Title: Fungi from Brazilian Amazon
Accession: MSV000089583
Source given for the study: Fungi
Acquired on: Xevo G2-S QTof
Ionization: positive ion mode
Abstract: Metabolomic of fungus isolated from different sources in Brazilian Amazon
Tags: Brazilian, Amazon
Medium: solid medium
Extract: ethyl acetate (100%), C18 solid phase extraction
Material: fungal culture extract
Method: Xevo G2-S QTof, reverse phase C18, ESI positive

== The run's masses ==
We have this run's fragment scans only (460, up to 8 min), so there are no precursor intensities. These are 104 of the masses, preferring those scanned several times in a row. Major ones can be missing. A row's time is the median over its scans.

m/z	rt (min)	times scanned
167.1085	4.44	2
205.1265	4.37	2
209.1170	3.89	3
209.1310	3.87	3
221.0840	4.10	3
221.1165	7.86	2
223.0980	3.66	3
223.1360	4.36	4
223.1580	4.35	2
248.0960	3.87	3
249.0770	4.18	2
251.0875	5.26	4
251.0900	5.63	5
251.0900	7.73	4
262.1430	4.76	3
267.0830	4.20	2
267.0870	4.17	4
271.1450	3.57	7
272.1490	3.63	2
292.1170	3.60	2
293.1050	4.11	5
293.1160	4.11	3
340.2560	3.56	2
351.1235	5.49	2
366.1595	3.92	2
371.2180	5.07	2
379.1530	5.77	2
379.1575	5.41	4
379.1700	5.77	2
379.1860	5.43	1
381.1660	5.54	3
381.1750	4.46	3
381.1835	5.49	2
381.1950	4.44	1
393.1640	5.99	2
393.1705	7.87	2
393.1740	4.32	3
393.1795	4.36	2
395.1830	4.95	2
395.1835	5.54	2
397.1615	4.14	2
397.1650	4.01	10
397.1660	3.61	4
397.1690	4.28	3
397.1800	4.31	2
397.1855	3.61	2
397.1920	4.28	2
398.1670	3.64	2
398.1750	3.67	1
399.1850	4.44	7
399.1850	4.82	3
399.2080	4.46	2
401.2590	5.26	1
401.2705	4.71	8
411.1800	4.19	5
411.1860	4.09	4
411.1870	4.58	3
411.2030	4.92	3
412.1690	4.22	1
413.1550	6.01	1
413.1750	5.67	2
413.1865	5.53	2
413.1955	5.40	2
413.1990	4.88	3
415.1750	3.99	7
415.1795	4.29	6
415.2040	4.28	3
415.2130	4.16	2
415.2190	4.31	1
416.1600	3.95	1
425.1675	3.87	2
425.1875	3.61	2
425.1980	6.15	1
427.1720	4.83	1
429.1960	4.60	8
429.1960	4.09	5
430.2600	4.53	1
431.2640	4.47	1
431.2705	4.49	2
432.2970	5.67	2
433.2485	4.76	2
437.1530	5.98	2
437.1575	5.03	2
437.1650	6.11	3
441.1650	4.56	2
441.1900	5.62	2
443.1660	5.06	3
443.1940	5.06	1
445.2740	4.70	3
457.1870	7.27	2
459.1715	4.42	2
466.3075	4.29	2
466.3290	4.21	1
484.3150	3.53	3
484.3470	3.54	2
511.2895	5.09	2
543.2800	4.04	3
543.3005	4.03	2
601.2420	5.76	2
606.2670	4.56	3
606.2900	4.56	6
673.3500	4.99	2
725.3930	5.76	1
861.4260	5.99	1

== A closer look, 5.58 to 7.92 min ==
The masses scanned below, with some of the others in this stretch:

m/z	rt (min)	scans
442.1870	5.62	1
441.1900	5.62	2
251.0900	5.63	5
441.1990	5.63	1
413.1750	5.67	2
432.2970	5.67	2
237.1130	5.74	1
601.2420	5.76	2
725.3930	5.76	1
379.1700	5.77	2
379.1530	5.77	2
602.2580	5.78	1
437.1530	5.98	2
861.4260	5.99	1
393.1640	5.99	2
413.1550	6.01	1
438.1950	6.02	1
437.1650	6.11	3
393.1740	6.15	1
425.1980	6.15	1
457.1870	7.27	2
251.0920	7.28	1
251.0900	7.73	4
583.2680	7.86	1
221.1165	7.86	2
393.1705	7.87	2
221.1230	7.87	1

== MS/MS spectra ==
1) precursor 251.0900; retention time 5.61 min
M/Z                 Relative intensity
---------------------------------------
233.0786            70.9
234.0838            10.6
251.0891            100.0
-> Tentative composition C11H16NaO5+. Confidence 0.64.
Fragment ions: 233.0786 C11H14NaO4+ loss of H2O; 251.0891 precursor

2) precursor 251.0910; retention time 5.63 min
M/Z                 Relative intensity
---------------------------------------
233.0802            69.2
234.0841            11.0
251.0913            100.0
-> Tentatively Citrinin, CC1=c2c(C)c(O)c(C(=O)O)c(O)c2=COC1C (C13H14O5, [M+H]+). Confidence 0.52.
Fragment ions: 233.0802 C13H13O4+ loss of H2O; 251.0913 precursor
Possible structures for C13H14O5 [M+H]+ (probability): Citrinin, CC1=c2c(C)c(O)c(C(=O)O)c(O)c2=COC1C 63%; not listed 37%

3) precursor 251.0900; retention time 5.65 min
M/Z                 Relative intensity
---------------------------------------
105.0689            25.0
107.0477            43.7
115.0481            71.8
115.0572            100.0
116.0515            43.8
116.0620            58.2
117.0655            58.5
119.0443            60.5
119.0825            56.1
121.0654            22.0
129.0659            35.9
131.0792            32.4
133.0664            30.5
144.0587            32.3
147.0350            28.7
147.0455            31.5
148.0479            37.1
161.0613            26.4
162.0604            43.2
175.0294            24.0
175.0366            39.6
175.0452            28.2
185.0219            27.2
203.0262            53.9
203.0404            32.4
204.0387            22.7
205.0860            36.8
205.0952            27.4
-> Composition C13H15O5+; not identified further. A better scan would help confirm this. Some main peaks are unassigned, so the spectrum may be mixed.

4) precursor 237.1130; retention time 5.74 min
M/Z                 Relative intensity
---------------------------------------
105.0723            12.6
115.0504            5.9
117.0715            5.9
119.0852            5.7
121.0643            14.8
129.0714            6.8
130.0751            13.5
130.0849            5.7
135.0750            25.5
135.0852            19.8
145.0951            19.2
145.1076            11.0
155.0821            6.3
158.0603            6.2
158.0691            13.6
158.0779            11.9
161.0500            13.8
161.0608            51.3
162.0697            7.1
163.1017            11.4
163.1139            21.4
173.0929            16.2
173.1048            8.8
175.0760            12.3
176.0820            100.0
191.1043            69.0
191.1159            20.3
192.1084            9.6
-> Composition C13H17O4+; not identified further.

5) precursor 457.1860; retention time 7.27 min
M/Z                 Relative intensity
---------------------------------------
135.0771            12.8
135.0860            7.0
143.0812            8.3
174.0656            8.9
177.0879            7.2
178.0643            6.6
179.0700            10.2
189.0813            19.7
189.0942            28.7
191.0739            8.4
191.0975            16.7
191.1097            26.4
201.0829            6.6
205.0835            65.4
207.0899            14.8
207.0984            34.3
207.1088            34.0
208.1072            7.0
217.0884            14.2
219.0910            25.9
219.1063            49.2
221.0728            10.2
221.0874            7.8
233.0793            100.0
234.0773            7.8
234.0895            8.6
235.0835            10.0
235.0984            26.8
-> Composition C25H29O8+; not identified further. A better scan would help confirm this. Some main peaks are unassigned, so the spectrum may be mixed.

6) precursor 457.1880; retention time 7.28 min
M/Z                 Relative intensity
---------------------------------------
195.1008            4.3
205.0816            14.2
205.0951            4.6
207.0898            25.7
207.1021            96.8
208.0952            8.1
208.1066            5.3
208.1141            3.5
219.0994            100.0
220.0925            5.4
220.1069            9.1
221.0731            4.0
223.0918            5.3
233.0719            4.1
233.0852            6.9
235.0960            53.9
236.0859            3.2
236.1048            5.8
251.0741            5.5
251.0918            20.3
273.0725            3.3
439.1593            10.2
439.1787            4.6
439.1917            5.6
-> Composition C25H29O8+; not identified further. Confidence 1.00.
Fragment ions: 195.1008 C11H15O3+; 207.1021 C12H15O3+; 219.0994 C13H15O3+; 235.0960 C13H15O4+; 251.0741 C9H15O8+; 251.0918 C13H15O5+; 439.1787 C25H27O7+ loss of H2O

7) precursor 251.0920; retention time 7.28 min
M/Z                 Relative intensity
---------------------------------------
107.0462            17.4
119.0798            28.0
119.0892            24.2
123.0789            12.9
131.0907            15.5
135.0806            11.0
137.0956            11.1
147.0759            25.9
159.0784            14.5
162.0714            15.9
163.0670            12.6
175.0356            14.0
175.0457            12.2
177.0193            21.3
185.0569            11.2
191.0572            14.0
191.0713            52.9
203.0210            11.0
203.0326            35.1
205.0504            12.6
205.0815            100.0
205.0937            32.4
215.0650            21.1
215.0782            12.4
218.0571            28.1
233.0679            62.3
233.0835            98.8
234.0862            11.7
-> C13H15O5+; most likely C13H14O5 as [M+H]+. No structure assigned. Some main peaks are unassigned, so the spectrum may be mixed.

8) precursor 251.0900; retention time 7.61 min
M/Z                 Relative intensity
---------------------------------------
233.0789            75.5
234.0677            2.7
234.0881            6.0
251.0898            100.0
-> Tentative composition C13H15O5+. A better scan would help confirm this. Confidence 0.88.
Fragment ions: 233.0789 C13H13O4+ loss of H2O; 251.0898 precursor
Possible structures for C13H14O5 [M+H]+ (probability): Citrinin, CC1=C2C(=COC(C)C2C)C(O)=C(C(=O)O)C1=O 52%; not listed 48%

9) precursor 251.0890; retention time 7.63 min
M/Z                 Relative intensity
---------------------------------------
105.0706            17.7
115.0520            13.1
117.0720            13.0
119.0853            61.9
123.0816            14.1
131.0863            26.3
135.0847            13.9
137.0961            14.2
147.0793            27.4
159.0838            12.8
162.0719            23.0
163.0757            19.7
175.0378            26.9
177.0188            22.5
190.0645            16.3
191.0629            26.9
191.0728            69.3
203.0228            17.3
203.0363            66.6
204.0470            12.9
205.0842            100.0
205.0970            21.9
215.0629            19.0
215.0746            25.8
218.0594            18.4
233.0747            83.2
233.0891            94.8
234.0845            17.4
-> C13H15O5+; most likely C13H14O5 as [M+H]+. No structure assigned.

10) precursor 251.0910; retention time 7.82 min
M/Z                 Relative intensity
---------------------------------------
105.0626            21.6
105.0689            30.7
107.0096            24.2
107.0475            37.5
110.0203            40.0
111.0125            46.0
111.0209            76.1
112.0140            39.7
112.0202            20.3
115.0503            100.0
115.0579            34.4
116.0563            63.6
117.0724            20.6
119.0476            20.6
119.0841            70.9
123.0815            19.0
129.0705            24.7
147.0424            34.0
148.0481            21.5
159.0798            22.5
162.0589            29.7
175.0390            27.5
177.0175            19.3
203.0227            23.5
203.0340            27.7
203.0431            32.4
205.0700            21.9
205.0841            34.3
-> C13H15O5+; most likely C13H14O5 as [M+H]+. No structure assigned. Some main peaks are unassigned, so the spectrum may be mixed.

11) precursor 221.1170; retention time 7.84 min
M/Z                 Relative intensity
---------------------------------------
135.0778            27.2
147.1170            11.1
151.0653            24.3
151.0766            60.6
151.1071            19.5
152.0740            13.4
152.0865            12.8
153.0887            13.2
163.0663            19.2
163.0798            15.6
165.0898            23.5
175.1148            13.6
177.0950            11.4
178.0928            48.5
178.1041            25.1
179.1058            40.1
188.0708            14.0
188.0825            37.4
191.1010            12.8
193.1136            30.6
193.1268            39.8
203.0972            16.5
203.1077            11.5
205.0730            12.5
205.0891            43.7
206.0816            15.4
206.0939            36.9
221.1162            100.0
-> Tentative composition C13H17O3+. Some main peaks are unassigned, so the spectrum may be mixed.

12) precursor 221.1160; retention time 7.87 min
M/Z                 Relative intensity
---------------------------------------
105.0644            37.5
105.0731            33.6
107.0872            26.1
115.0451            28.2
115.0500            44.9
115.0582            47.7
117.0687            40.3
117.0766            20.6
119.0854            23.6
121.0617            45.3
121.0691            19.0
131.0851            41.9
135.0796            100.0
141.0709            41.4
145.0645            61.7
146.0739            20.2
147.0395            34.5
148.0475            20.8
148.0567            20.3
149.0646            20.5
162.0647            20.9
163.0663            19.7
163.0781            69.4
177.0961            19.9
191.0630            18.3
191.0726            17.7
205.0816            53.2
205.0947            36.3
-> Tentative composition C13H17O3+. Some main peaks are unassigned, so the spectrum may be mixed.

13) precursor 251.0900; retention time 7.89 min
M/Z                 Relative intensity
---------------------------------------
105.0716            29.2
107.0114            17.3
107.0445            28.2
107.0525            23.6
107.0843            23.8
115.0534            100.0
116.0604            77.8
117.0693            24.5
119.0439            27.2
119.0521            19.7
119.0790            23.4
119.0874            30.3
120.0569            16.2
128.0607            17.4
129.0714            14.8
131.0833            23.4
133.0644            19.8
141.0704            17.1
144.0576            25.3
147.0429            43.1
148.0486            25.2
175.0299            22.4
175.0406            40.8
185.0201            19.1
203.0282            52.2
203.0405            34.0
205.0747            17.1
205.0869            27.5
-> Composition C13H15O5+; not identified further. A better scan would help confirm this. Confidence 0.92.
Fragment ions: 105.0716 C8H9+ loss of C5H6O5; 107.0843 C8H11+ loss of C5H4O5; 115.0534 C9H7+ loss of C4H8O5; 117.0693 C9H9+ loss of C4H6O5; 119.0874 C9H11+ loss of C4H4O5; 129.0714 C10H9+ loss of C3H6O5; 133.0644 C9H9O+ loss of C4H6O4; 141.0704 C11H9+ loss of C2H6O5; 147.0429 C9H7O2+ loss of C4H8O3; 175.0406 C10H7O3+ loss of C3H8O2; 205.0869 C12H13O3+ loss of CH2O2
Possible structures for C13H14O5 [M+H]+ (probability): Citrinin, CC1=C2C(=COC(C)C2C)C(O)=C(C(=O)O)C1=O 34%; not listed 66%

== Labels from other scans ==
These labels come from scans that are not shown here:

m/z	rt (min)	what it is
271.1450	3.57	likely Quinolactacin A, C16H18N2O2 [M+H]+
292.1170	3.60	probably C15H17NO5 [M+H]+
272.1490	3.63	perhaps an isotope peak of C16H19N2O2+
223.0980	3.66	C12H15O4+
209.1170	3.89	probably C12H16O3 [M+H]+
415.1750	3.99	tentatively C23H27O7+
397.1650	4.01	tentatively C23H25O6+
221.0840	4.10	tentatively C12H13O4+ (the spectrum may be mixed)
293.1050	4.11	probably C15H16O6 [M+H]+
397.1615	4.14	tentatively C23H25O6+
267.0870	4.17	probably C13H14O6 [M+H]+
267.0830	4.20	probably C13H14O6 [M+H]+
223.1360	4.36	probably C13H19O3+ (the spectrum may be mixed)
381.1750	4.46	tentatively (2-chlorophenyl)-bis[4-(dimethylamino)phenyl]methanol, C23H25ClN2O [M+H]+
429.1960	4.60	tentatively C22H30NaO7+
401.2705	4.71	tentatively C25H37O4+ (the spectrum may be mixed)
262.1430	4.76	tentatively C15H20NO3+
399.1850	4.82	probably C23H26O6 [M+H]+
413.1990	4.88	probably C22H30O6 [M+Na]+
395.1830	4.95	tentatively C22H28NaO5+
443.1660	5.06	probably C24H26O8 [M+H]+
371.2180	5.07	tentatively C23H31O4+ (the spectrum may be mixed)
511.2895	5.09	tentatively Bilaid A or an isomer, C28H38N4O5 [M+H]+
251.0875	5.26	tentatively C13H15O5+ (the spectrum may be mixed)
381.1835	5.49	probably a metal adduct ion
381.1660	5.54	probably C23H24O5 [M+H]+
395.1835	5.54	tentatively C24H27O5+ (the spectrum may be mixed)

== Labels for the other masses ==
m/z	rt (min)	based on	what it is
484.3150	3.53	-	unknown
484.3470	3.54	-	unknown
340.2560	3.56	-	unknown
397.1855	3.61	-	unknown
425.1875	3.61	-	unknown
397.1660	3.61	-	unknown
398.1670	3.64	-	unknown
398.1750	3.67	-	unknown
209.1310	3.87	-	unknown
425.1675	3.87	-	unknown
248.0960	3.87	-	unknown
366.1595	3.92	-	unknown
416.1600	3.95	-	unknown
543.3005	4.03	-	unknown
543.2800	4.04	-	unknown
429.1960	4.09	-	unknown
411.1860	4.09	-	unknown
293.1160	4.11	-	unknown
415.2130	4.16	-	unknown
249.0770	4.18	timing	probably [M+H-H2O]+ of the molecule that gives 267.0870 (C13H14O6)
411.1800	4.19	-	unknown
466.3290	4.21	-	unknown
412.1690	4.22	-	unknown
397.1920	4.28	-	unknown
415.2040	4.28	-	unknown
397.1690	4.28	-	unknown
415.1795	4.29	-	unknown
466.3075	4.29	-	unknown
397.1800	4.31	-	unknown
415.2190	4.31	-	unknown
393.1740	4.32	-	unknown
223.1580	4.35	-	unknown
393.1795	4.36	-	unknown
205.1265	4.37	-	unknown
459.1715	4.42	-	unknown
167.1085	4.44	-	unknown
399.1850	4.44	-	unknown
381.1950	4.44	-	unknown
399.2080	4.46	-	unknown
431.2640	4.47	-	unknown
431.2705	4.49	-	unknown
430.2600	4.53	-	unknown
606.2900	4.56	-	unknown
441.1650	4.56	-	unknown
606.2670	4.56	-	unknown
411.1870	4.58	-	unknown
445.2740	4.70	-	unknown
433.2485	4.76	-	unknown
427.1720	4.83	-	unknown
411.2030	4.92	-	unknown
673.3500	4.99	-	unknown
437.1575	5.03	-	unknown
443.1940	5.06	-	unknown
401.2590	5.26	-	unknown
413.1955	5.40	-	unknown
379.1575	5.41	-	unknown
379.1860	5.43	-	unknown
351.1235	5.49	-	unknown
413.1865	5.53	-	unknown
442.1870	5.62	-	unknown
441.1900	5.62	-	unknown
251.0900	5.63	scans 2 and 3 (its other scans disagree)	tentatively Citrinin, C13H14O5 [M+H]+
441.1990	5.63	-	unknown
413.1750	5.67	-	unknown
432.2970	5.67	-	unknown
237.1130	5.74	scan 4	probably C13H17O4+
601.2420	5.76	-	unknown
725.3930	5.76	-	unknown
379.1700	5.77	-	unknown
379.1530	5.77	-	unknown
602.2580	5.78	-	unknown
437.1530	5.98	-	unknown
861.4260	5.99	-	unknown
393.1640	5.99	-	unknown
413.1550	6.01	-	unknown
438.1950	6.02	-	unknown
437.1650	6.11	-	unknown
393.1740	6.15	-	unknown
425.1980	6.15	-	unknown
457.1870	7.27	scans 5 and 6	probably C25H29O8+ (the spectrum may be mixed)
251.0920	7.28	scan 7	probably C13H14O5 [M+H]+ (the spectrum may be mixed)
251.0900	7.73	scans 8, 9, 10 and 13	probably C13H14O5 [M+H]+
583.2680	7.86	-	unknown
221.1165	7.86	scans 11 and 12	tentatively C13H17O3+ (the spectrum may be mixed)
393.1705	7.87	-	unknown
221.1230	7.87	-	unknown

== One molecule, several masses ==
- At 4.17 min, 2 masses probably come from one molecule, C13H14O6: 267.0870 [M+H]+ and 249.0770 [M+H-H2O]+.